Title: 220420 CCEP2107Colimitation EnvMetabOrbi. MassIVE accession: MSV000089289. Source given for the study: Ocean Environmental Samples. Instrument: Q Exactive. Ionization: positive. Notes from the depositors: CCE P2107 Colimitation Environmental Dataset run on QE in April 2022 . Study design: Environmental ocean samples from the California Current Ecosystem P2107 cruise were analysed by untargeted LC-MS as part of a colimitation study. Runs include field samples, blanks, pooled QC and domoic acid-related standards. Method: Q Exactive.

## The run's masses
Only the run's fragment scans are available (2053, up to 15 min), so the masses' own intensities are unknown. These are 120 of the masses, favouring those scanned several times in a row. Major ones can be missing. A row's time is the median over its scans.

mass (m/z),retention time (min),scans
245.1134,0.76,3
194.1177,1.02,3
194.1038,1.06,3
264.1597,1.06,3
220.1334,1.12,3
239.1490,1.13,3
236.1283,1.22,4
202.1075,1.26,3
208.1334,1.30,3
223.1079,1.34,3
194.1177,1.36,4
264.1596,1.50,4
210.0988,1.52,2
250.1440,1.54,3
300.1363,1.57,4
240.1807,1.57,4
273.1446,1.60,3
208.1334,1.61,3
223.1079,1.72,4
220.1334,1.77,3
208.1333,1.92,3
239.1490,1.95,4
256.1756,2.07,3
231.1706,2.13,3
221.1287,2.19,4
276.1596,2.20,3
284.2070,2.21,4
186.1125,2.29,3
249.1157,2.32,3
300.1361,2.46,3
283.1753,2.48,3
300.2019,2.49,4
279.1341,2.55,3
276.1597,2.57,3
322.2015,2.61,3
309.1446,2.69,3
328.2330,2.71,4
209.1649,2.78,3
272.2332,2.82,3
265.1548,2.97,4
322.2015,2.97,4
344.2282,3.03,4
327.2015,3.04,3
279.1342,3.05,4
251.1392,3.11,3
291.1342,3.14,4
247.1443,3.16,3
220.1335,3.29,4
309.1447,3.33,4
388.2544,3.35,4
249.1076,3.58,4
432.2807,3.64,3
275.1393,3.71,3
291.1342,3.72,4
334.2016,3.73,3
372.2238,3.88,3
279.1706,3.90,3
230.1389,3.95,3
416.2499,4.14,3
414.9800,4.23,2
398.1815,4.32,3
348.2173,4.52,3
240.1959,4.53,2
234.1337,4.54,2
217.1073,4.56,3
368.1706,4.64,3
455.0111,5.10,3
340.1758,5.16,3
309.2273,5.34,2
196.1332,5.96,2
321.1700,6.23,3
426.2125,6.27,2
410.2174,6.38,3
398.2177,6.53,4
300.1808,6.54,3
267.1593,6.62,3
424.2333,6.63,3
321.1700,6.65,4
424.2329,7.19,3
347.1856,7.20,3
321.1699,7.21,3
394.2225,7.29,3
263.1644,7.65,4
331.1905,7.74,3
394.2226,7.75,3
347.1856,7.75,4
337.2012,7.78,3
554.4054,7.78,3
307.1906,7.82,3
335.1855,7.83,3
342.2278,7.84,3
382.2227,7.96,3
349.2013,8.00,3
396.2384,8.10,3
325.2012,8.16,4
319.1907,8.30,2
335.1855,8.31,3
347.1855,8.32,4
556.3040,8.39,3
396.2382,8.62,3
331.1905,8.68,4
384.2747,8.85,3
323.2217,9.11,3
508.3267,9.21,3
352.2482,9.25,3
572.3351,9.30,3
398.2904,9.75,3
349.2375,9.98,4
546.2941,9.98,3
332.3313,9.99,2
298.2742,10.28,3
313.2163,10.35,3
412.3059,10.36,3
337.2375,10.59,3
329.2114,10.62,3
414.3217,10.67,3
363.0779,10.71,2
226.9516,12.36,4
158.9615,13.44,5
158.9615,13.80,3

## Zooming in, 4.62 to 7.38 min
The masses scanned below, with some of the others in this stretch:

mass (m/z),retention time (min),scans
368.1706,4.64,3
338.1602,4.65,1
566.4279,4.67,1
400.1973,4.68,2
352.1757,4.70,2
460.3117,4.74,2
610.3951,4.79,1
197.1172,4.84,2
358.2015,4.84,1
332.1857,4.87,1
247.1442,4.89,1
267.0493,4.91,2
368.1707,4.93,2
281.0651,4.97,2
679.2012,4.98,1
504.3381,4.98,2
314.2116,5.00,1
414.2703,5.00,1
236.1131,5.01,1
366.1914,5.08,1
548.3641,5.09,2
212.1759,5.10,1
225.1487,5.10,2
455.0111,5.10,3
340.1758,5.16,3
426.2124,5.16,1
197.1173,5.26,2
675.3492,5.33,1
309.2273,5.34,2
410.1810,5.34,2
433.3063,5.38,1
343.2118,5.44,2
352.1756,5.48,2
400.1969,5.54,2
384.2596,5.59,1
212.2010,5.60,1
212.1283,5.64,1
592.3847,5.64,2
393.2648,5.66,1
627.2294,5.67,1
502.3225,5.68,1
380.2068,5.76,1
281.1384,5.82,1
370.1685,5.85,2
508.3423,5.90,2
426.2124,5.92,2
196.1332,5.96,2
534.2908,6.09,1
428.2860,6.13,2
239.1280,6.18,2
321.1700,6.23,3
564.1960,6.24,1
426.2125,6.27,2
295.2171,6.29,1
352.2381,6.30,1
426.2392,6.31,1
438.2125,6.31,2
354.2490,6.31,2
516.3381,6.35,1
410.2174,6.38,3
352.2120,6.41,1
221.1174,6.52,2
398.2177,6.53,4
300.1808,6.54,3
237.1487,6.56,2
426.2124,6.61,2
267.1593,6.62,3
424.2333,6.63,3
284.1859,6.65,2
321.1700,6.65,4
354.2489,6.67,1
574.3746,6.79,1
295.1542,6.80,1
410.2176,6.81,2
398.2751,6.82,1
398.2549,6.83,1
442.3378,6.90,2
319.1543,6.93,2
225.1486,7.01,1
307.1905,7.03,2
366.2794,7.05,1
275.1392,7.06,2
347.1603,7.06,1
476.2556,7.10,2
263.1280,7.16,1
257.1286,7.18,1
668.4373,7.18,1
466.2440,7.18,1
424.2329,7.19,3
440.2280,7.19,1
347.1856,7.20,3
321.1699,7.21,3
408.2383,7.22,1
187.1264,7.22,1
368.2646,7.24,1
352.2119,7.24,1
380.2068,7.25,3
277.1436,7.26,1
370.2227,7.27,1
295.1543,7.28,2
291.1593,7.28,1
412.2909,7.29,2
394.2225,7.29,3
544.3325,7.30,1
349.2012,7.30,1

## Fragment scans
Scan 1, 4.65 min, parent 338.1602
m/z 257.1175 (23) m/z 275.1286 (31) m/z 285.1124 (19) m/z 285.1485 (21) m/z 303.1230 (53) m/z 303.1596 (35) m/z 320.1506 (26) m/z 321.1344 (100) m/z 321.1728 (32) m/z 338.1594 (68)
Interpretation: C17H24NO6+; most likely C17H20O6 as [M+NH4]+. No structure assigned. (p = 0.89).
Peaks:
- 257.1175 C16H17O3+
- 275.1286 C16H19O4+ (CH5NO2 lost)
- 285.1124 C17H17O4+ (2 H2O + NH3 lost)
- 303.1230 C17H19O5+ (H2O + NH3 lost)
- 321.1344 C17H21O6+ (NH3 lost)
- 338.1594 C17H24NO6+ (precursor)

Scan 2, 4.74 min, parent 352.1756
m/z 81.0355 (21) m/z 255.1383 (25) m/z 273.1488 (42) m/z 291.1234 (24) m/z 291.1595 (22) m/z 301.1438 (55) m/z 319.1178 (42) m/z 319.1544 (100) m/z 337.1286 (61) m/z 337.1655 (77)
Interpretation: The ion is C18H26NO6+. This scan alone may not settle the call.

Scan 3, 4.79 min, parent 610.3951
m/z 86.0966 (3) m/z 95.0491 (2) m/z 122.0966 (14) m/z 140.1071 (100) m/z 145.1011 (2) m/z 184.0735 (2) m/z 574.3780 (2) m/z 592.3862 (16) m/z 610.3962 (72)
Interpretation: Ion formula probably C33H56NO9+. (p = 0.58).
Peaks:
- 122.0966 C8H12N+
- 140.1071 C8H14NO+
- 592.3862 C33H54NO8+ (H2O lost)
- 610.3962 C33H56NO9+ (precursor)

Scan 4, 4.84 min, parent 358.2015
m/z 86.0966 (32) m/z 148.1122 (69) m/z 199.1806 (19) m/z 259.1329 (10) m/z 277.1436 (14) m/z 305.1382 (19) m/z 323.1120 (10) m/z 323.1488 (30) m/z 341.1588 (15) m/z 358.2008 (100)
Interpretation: Ion formula probably C21H28NO4+. Another ion of the same compound would help confirm this. (p = 0.78).
Peaks:
- 86.0966 C5H12N+
- 148.1122 C10H14N+
- 259.1329 C16H19O3+ (C5H9NO lost)
- 277.1436 C16H21O4+ (C5H7N lost)
- 358.2008 C21H28NO4+ (precursor)

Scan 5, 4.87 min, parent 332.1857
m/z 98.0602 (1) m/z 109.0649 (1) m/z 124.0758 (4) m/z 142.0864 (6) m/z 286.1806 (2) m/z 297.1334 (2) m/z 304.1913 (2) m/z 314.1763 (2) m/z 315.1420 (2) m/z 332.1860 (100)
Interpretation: The ion is C19H26NO4+. (p = 0.99).
Peaks:
- 98.0602 C5H8NO+
- 109.0649 C7H9O+
- 124.0758 C7H10NO+
- 142.0864 C7H12NO2+ (C12H14O2 lost)
- 286.1806 C18H24NO2+ (CH2O2 lost)
- 304.1913 C18H26NO3+ (CO lost)
- 314.1763 C19H24NO3+ (H2O lost)
- 332.1860 C19H26NO4+ (precursor)

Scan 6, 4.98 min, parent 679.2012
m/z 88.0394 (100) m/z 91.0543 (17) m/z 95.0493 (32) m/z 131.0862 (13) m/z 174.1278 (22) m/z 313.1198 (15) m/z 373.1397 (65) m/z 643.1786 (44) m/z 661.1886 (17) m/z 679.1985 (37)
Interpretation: C28H31F3N8O7P+ fits the precursor's mass; [M+H]+ of C28H30F3N8O7P. Structure not assigned.
Peaks:
- 88.0394 C3H6NO2+
- 91.0543 C7H7+
- 95.0493 C6H7O+
- 174.1278 C12H16N+
- 643.1786 C28H27F3N8O5P+ (2 H2O lost)
- 661.1886 C28H29F3N8O6P+ (H2O lost)
- 679.1985 C28H31F3N8O7P+ (precursor)

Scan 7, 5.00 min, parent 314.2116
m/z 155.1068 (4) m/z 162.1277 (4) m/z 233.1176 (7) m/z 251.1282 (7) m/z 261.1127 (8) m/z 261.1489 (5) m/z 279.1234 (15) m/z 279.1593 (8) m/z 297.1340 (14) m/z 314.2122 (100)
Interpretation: By mass alone: 162.1277 C11H16N+, 155.1068 C9H15O2+. Formula: undetermined. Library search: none.

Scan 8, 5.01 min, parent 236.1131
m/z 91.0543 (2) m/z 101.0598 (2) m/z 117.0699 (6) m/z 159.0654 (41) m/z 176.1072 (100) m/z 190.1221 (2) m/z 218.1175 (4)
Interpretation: The ion is C9H18NO6+. This scan alone may not settle the call. Much of the strong signal is not assigned to this ion.

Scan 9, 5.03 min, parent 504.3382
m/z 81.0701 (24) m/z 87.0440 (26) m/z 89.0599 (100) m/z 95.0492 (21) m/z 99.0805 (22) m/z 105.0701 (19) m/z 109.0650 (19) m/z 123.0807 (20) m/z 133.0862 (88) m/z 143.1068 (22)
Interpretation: C22H50NO11+; most likely C22H46O11 as [M+NH4]+. No structure assigned. (p = 0.93). Likely class: Organooxygen compounds. This scan alone may not settle the call.
Peaks:
- 81.0701 C6H9+
- 87.0440 C4H7O2+
- 89.0599 C4H9O2+
- 95.0492 C6H7O+
- 99.0805 C6H11O+
- 105.0701 C8H9+
- 109.0650 C7H9O+
- 123.0807 C8H11O+
- 143.1068 C8H15O2+

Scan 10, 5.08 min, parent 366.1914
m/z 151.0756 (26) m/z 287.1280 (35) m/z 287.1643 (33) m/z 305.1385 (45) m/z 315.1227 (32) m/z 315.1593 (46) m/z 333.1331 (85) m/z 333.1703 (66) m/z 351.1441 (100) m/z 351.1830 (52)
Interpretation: The ion is C19H28NO6+. This scan alone may not settle the call.

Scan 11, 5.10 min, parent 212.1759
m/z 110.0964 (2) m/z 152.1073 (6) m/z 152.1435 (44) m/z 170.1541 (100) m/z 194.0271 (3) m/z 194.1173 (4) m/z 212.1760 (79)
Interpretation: C11H22N3O+; most likely C11H21N3O as [M+H]+. No structure assigned. (p = 0.82).
Peaks:
- 152.1073 C9H14NO+ (C2H8N2 lost)
- 152.1435 C10H18N+ (CH4N2O lost)
- 170.1541 C10H20NO+ (CH2N2 lost)
- 212.1760 C11H22N3O+ (precursor)

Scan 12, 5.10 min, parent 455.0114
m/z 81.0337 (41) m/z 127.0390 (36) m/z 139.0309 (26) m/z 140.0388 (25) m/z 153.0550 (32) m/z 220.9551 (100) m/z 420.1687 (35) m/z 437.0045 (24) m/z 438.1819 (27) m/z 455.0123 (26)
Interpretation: By mass alone: 153.0550 C8H9O3+, 127.0390 C6H7O3+, 81.0337 C5H5O+. Formula: undetermined. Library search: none.

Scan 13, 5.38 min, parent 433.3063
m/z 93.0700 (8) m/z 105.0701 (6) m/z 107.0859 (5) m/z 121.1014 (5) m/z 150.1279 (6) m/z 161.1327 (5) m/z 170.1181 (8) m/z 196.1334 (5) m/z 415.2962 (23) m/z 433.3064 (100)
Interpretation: The ion is C25H41N2O4+. (p = 0.99).
Peaks:
- 93.0700 C7H9+
- 105.0701 C8H9+
- 107.0859 C8H11+
- 150.1279 C10H16N+
- 161.1327 C12H17+
- 170.1181 C9H16NO2+
- 196.1334 C11H18NO2+
- 415.2962 C25H39N2O3+ (H2O lost)
- 433.3064 C25H41N2O4+ (precursor)

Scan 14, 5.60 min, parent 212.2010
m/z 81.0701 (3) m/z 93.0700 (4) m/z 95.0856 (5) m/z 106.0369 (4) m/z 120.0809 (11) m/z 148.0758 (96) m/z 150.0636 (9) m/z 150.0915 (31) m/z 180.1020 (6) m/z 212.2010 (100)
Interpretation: Ion formula probably C13H26NO+. The call may need more than this one scan. Much of the strong signal is not assigned to this ion.

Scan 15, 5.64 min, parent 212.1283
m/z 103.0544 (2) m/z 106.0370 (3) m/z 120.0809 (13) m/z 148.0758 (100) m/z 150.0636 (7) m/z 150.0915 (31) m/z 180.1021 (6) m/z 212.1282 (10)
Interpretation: C11H18NO3+; most likely C11H17NO3 as [M+H]+. No structure assigned. (p = 0.97).
Peaks:
- 120.0809 C8H10N+ (C3H8O3 lost)
- 148.0758 C9H10NO+
- 150.0915 C9H12NO+ (C2H6O2 lost)
- 180.1021 C10H14NO2+ (CH4O lost)
- 212.1282 C11H18NO3+ (precursor)

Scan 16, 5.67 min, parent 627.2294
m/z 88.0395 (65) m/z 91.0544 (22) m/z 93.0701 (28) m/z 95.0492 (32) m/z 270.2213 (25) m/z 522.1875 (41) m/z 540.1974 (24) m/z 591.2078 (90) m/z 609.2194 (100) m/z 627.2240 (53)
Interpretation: Precursor loses H2O to 609.2194, 2 H2O to 591.2078. By mass alone: 95.0492 C6H7O+, 93.0701 C7H9+, 91.0544 C7H7+, 88.0395 C3H6NO2+. Commonly read as 91.0544 (benzyl or tropylium), though other structures fit. Formula candidates: C30H35N4O11+, score 0.14. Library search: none.

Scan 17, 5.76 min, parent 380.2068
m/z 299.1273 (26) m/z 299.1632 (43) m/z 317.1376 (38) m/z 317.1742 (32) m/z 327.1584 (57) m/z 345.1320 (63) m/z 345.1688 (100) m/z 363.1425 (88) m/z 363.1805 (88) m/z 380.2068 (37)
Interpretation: C20H30NO6+; most likely C20H26O6 as [M+NH4]+. No structure assigned.

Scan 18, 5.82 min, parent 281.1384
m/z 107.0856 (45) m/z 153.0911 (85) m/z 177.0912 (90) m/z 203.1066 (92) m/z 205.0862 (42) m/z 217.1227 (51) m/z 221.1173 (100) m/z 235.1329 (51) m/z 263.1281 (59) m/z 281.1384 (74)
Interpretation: C15H21O5+; most likely C15H20O5 as [M+H]+. No structure assigned. (p = 0.86).
Peaks:
- 107.0856 C8H11+ (C7H10O5 lost)
- 153.0911 C9H13O2+ (C6H8O3 lost)
- 177.0912 C11H13O2+ (C4H8O3 lost)
- 203.1066 C13H15O2+ (C2H6O3 lost)
- 205.0862 C12H13O3+ (C3H8O2 lost)
- 217.1227 C14H17O2+ (CH2O2 + H2O lost)
- 221.1173 C13H17O3+ (C2H4O2 lost)
- 235.1329 C14H19O3+ (CH2O2 lost)
- 263.1281 C15H19O4+ (H2O lost)
- 281.1384 C15H21O5+ (precursor)

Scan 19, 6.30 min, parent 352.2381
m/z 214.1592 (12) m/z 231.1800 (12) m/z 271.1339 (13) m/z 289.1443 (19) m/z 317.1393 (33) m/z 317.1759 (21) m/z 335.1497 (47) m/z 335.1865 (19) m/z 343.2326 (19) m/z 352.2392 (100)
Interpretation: Formula: undetermined. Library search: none.

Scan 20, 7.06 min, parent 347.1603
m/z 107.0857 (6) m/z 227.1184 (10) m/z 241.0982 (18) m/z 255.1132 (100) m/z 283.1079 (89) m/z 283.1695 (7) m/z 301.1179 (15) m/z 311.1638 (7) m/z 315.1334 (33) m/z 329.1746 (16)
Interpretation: C18H23N2O5+; most likely C18H22N2O5 as [M+H]+. No structure assigned. (p = 0.90).
Peaks:
- 107.0857 C8H11+
- 227.1184 C14H15N2O+ (C4H8O4 lost)
- 241.0982 C14H13N2O2+ (C4H10O3 lost)
- 255.1132 C15H15N2O2+ (C3H8O3 lost)
- 283.1079 C16H15N2O3+
- 301.1179 C16H17N2O4+ (C2H6O lost)
- 315.1334 C17H19N2O4+ (CH4O lost)

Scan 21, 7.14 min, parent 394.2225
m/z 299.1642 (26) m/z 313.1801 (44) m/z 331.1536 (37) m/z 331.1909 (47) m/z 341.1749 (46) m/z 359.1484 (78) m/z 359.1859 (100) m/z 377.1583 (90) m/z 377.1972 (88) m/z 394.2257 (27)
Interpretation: C21H32NO6+; most likely C21H28O6 as [M+NH4]+. No structure assigned. (p = 0.97).
Peaks:
- 299.1642 C19H23O3+
- 313.1801 C20H25O3+
- 331.1536 C19H23O5+
- 331.1909 C20H27O4+ (CH5NO2 lost)
- 341.1749 C21H25O4+ (2 H2O + NH3 lost)
- 359.1859 C21H27O5+ (H2O + NH3 lost)
- 377.1972 C21H29O6+ (NH3 lost)
- 394.2257 C21H32NO6+ (precursor)

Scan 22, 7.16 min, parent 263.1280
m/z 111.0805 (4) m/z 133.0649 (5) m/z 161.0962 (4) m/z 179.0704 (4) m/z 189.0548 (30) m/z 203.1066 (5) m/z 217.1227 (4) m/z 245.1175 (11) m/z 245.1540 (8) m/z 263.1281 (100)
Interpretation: The ion is C15H19O4+. (p = 1.00).
Peaks:
- 111.0805 C7H11O+ (C8H8O3 lost)
- 133.0649 C9H9O+ (C6H10O3 lost)
- 161.0962 C11H13O+ (C4H6O3 lost)
- 179.0704 C10H11O3+ (C5H8O lost)
- 189.0548 C11H9O3+ (C4H10O lost)
- 203.1066 C13H15O2+ (C2H4O2 lost)
- 217.1227 C14H17O2+ (CH2O2 lost)
- 245.1175 C15H17O3+ (H2O lost)
- 263.1281 C15H19O4+ (precursor)

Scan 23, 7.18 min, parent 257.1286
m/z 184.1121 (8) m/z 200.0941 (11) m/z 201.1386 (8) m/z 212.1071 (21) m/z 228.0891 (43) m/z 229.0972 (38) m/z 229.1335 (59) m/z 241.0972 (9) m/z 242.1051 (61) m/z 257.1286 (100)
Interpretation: The ion is C15H17N2O2+. (p = 1.00).
Peaks:
- 184.1121 C13H14N+ (C2H3NO2 lost)
- 200.0941 C12H12N2O+•
- 201.1386 C13H17N2+ (C2O2 lost)
- 212.1071 C14H14NO+ (CH3NO lost)
- 228.0891 C13H12N2O2+•
- 229.0972 C13H13N2O2+ (C2H4 lost)
- 229.1335 C14H17N2O+ (CO lost)
- 241.0972 C14H13N2O2+ (CH4 lost)
- 242.1051 C14H14N2O2+•
- 257.1286 C15H17N2O2+ (precursor)

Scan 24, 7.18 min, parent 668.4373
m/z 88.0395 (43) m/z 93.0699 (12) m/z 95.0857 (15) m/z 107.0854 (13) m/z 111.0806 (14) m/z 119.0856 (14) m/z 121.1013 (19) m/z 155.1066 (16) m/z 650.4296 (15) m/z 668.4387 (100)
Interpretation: The ion is C36H62NO10+. (p = 0.99).
Peaks:
- 88.0395 C3H6NO2+
- 93.0699 C7H9+
- 95.0857 C7H11+
- 107.0854 C8H11+
- 111.0806 C7H11O+
- 119.0856 C9H11+
- 155.1066 C9H15O2+
- 668.4387 C36H62NO10+ (precursor)

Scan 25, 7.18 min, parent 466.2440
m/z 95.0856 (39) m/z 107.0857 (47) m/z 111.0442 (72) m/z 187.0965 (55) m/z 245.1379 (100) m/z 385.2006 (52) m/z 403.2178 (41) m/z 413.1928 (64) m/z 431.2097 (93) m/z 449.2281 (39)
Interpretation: C24H36NO8+; most likely C24H32O8 as [M+NH4]+. No structure assigned. (p = 0.94).
Peaks:
- 95.0856 C7H11+
- 107.0857 C8H11+
- 111.0442 C6H7O2+
- 187.0965 C9H15O4+
- 245.1379 C12H21O5+
- 385.2006 C23H29O5+

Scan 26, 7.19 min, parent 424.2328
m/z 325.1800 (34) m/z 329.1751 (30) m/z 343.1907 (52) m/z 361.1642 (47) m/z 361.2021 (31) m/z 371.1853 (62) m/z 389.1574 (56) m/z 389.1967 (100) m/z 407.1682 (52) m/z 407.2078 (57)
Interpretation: C22H34NO7+; most likely C22H30O7 as [M+NH4]+. No structure assigned. (p = 0.99).
Peaks:
- 325.1800 C21H25O3+
- 329.1751 C20H25O4+
- 343.1907 C21H27O4+
- 361.1642 C20H25O6+
- 361.2021 C21H29O5+ (CH5NO2 lost)
- 371.1853 C22H27O5+ (2 H2O + NH3 lost)
- 389.1967 C22H29O6+ (H2O + NH3 lost)
- 407.2078 C22H31O7+ (NH3 lost)

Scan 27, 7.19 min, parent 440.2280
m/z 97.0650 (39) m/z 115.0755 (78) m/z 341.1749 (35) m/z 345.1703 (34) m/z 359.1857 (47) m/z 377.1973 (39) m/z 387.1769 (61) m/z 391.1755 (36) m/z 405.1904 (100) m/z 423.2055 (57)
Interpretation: C22H34NO8+; most likely C22H30O8 as [M+NH4]+. No structure assigned. (p = 0.96).
Peaks:
- 97.0650 C6H9O+
- 115.0755 C6H11O2+
- 341.1749 C21H25O4+
- 345.1703 C20H25O5+
- 359.1857 C21H27O5+
- 377.1973 C21H29O6+ (CH5NO2 lost)
- 391.1755 C21H27O7+
- 405.1904 C22H29O7+ (H2O + NH3 lost)

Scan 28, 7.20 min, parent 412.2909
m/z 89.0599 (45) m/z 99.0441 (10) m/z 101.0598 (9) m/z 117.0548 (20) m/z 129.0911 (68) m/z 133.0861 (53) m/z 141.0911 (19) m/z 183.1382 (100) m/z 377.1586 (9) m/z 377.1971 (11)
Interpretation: C19H42NO8+; most likely C19H38O8 as [M+NH4]+. No structure assigned. (p = 0.96).
Peaks:
- 89.0599 C4H9O2+
- 99.0441 C5H7O2+
- 101.0598 C5H9O2+
- 117.0548 C5H9O3+
- 129.0911 C7H13O2+
- 141.0911 C8H13O2+
- 183.1382 C11H19O2+

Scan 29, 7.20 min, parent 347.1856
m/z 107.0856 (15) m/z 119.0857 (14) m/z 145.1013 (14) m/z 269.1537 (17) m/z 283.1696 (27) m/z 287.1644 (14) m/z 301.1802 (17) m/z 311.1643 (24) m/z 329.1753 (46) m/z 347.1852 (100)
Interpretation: The ion is C20H27O5+. (p = 1.00).
Peaks:
- 107.0856 C8H11+
- 119.0857 C9H11+
- 269.1537 C18H21O2+ (C2H6O3 lost)
- 283.1696 C19H23O2+ (CH2O2 + H2O lost)
- 287.1644 C18H23O3+ (C2H4O2 lost)
- 301.1802 C19H25O3+ (CH2O2 lost)
- 311.1643 C20H23O3+ (2 H2O lost)
- 329.1753 C20H25O4+ (H2O lost)
- 347.1852 C20H27O5+ (precursor)

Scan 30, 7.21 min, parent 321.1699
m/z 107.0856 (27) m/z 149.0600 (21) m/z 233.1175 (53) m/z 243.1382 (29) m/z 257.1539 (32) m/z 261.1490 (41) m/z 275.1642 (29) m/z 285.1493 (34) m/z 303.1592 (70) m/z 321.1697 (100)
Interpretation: The ion is C18H25O5+. (p = 1.00).
Peaks:
- 107.0856 C8H11+
- 149.0600 C9H9O2+ (C9H16O3 lost)
- 233.1175 C14H17O3+ (C4H8O2 lost)
- 243.1382 C16H19O2+ (C2H6O3 lost)
- 257.1539 C17H21O2+ (CH2O2 + H2O lost)
- 261.1490 C16H21O3+ (C2H4O2 lost)
- 275.1642 C17H23O3+ (CH2O2 lost)
- 285.1493 C18H21O3+ (2 H2O lost)
- 303.1592 C18H23O4+ (H2O lost)
- 321.1697 C18H25O5+ (precursor)

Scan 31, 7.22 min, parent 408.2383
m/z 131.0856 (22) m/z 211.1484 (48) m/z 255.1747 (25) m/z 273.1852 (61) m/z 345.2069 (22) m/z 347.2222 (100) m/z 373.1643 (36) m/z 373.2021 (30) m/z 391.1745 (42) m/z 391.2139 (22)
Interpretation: C22H34NO6+; most likely C22H30O6 as [M+NH4]+. No structure assigned. (p = 0.97).
Peaks:
- 131.0856 C10H11+
- 211.1484 C16H19+ (C6H15NO6 lost)
- 255.1747 C18H23O+ (C4H11NO5 lost)
- 273.1852 C18H25O2+ (C4H9NO4 lost)
- 345.2069 C21H29O4+ (CH5NO2 lost)
- 347.2222 C21H31O4+ (CH3NO2 lost)
- 373.2021 C22H29O5+ (H2O + NH3 lost)

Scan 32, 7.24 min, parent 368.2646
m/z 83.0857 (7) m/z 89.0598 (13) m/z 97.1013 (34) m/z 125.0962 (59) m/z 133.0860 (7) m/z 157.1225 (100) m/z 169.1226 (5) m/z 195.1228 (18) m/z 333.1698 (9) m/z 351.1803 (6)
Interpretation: C17H38NO7+; most likely C17H34O7 as [M+NH4]+. No structure assigned. (p = 0.94).
Peaks:
- 83.0857 C6H11+
- 89.0598 C4H9O2+
- 97.1013 C7H13+
- 125.0962 C8H13O+
- 157.1225 C9H17O2+
- 169.1226 C10H17O2+
- 195.1228 C8H19O5+ (C9H19NO2 lost)

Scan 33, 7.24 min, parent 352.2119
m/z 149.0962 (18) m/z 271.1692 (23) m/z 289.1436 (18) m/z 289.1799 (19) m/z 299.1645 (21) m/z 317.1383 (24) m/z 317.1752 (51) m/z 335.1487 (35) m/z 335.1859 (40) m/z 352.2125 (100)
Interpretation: The ion is C19H30NO5+. (p = 1.00).
Peaks:
- 149.0962 C10H13O+
- 271.1692 C18H23O2+
- 289.1436 C17H21O4+
- 289.1799 C18H25O3+ (CH5NO2 lost)
- 299.1645 C19H23O3+ (2 H2O + NH3 lost)
- 317.1752 C19H25O4+ (H2O + NH3 lost)
- 335.1859 C19H27O5+ (NH3 lost)
- 352.2125 C19H30NO5+ (precursor)

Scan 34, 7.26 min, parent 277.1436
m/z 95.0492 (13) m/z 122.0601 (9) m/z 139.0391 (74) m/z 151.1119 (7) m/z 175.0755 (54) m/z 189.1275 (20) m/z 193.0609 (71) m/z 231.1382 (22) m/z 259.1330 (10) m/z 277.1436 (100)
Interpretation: The ion is C16H21O4+. (p = 1.00).
Peaks:
- 95.0492 C6H7O+ (C10H14O3 lost)
- 139.0391 C7H7O3+ (C9H14O lost)
- 151.1119 C10H15O+ (C6H6O3 lost)
- 175.0755 C11H11O2+ (C5H10O2 lost)
- 189.1275 C13H17O+ (C3H4O3 lost)
- 231.1382 C15H19O2+ (CH2O2 lost)
- 259.1330 C16H19O3+ (H2O lost)
- 277.1436 C16H21O4+ (precursor)

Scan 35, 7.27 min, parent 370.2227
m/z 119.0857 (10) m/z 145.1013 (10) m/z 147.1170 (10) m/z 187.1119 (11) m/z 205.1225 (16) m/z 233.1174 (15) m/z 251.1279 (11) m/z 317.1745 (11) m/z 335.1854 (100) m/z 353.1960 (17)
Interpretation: C19H32NO6+; most likely C19H28O6 as [M+NH4]+. No structure assigned. (p = 0.94).
Peaks:
- 119.0857 C9H11+
- 147.1170 C11H15+
- 187.1119 C13H15O+
- 205.1225 C13H17O2+ (C6H15NO4 lost)
- 251.1279 C14H19O4+ (C5H13NO2 lost)
- 317.1745 C19H25O4+ (2 H2O + NH3 lost)
- 335.1854 C19H27O5+ (H2O + NH3 lost)
- 353.1960 C19H29O6+ (NH3 lost)

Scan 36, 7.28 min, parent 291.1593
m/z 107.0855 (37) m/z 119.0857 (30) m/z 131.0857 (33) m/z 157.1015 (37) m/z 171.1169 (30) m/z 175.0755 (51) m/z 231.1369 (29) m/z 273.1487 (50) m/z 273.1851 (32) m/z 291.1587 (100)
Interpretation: The ion is C17H23O4+. (p = 0.99).
Peaks:
- 107.0855 C8H11+ (C9H12O4 lost)
- 119.0857 C9H11+ (C8H12O4 lost)
- 131.0857 C10H11+ (C7H12O4 lost)
- 157.1015 C12H13+ (C5H10O4 lost)
- 171.1169 C13H15+ (C4H8O4 lost)
- 175.0755 C11H11O2+ (C6H12O2 lost)
- 273.1487 C17H21O3+ (H2O lost)
- 291.1587 C17H23O4+ (precursor)

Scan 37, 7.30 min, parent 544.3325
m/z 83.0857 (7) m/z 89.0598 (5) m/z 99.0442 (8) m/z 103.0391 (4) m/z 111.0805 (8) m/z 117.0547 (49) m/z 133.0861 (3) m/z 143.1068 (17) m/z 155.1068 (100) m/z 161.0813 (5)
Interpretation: C24H50NO12+; most likely C24H46O12 as [M+NH4]+. No structure assigned. (p = 0.98).
Peaks:
- 83.0857 C6H11+
- 89.0598 C4H9O2+
- 99.0442 C5H7O2+
- 103.0391 C4H7O3+
- 111.0805 C7H11O+
- 117.0547 C5H9O3+
- 143.1068 C8H15O2+
- 155.1068 C9H15O2+
- 161.0813 C7H13O4+

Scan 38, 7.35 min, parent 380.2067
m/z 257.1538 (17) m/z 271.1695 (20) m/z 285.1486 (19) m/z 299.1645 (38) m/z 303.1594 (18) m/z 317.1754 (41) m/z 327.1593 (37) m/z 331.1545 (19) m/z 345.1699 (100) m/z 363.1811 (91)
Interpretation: C20H30NO6+; most likely C20H26O6 as [M+NH4]+. No structure assigned. (p = 0.97).
Peaks:
- 257.1538 C17H21O2+ (C3H9NO4 lost)
- 271.1695 C18H23O2+ (C2H7NO4 lost)
- 285.1486 C18H21O3+
- 299.1645 C19H23O3+
- 303.1594 C18H23O4+ (C2H7NO2 lost)
- 317.1754 C19H25O4+ (CH5NO2 lost)
- 327.1593 C20H23O4+ (2 H2O + NH3 lost)
- 331.1545 C19H23O5+
- 345.1699 C20H25O5+ (H2O + NH3 lost)
- 363.1811 C20H27O6+ (NH3 lost)

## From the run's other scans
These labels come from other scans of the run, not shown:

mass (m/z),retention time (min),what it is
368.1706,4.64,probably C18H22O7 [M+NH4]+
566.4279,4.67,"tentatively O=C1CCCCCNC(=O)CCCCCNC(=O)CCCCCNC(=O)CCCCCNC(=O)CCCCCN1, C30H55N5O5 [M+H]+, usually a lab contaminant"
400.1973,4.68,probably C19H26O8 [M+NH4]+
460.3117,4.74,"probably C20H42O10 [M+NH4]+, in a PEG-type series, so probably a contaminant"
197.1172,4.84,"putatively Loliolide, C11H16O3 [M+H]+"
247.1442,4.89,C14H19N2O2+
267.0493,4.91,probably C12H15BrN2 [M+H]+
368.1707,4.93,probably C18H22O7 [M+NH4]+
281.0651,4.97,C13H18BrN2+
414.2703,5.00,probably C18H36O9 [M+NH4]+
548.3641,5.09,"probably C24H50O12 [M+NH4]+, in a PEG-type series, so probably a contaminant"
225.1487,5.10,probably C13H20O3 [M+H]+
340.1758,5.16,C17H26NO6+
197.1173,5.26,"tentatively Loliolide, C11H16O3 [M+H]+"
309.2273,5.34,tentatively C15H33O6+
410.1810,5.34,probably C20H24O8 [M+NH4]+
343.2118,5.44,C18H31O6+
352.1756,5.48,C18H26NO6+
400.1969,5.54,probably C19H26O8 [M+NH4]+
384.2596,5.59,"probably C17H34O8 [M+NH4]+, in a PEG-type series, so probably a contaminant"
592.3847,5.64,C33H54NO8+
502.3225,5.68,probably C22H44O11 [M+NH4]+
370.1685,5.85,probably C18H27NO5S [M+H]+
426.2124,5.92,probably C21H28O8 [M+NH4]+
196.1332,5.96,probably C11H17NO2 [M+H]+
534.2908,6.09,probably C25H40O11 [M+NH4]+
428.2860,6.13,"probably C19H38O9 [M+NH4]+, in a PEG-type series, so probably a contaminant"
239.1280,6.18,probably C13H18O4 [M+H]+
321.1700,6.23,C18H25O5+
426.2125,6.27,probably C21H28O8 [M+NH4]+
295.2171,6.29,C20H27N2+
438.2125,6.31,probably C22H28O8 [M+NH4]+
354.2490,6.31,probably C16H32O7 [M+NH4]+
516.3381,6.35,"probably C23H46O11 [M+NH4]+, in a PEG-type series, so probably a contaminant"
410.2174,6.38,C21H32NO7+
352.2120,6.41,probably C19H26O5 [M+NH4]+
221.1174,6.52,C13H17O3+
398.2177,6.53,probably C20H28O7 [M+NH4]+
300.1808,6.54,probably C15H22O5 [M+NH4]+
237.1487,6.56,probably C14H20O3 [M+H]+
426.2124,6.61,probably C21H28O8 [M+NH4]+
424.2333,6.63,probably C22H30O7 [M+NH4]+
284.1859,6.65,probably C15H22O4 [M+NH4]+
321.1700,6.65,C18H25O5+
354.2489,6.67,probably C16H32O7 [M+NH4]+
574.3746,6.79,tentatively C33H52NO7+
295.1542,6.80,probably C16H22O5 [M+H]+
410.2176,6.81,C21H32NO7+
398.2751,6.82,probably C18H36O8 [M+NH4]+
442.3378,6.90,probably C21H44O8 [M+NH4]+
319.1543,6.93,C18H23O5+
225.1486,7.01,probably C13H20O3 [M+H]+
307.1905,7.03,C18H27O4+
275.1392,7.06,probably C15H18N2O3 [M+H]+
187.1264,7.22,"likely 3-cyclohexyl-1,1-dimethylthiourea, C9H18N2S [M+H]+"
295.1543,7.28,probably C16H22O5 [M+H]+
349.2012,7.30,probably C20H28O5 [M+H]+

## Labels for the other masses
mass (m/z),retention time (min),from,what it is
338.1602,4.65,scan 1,probably C17H20O6 [M+NH4]+
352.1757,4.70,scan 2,probably C18H26NO6+
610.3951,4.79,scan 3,tentatively C33H56NO9+
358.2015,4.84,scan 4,tentatively C21H28NO4+
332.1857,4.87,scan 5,C19H26NO4+
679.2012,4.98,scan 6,probably C28H30F3N8O7P [M+H]+
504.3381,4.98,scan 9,"probably C22H46O11 [M+NH4]+, in a PEG-type series, so probably a contaminant"
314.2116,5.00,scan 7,not assigned
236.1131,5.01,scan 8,probably C9H18NO6+ (the spectrum may be mixed)
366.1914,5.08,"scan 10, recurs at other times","probably C19H28NO6+ (perhaps background, or a peak's tail)"
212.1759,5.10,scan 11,probably C11H21N3O [M+H]+
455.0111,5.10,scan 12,not assigned
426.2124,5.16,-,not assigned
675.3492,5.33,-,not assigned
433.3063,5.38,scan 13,C25H41N2O4+
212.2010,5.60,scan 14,tentatively C13H26NO+ (the spectrum may be mixed)
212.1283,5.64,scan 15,probably C11H17NO3 [M+H]+
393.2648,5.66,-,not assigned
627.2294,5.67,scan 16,not assigned
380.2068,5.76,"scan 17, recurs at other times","probably C20H26O6 [M+NH4]+ (perhaps background, or a peak's tail)"
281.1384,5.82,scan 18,probably C15H20O5 [M+H]+
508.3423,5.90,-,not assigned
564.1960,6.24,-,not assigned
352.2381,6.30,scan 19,not assigned
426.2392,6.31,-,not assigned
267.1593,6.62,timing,probably [M+H]+ of the molecule that gives 284.1859 (C15H22O4)
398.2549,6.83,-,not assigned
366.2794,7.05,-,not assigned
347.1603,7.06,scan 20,probably C18H22N2O5 [M+H]+
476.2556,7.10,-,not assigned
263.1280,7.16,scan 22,C15H19O4+
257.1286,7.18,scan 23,C15H17N2O2+
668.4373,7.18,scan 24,C36H62NO10+
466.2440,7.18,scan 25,probably C24H32O8 [M+NH4]+
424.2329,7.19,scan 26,probably C22H30O7 [M+NH4]+
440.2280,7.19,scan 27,probably C22H30O8 [M+NH4]+
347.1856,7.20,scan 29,C20H27O5+
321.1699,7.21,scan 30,C18H25O5+
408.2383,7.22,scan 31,probably C22H30O6 [M+NH4]+
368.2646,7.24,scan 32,probably C17H34O7 [M+NH4]+
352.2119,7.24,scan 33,C19H30NO5+
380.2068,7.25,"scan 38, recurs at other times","probably C20H26O6 [M+NH4]+ (perhaps background, or a peak's tail)"
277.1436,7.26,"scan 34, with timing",probably [M+H-H2O]+ of the molecule that gives 295.1543 (C16H22O5)
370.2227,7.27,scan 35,probably C19H28O6 [M+NH4]+
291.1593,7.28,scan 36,C17H23O4+
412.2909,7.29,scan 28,probably C19H38O8 [M+NH4]+
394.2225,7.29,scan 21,probably C21H28O6 [M+NH4]+
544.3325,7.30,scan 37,probably C24H46O12 [M+NH4]+

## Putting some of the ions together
- At 6.65 min, 2 masses probably come from one molecule, C15H22O4: 284.1859 [M+NH4]+ and 267.1593 [M+H]+.
- At 7.28 min, 2 masses probably come from one molecule, C16H22O5: 295.1543 [M+H]+ and 277.1436 [M+H-H2O]+.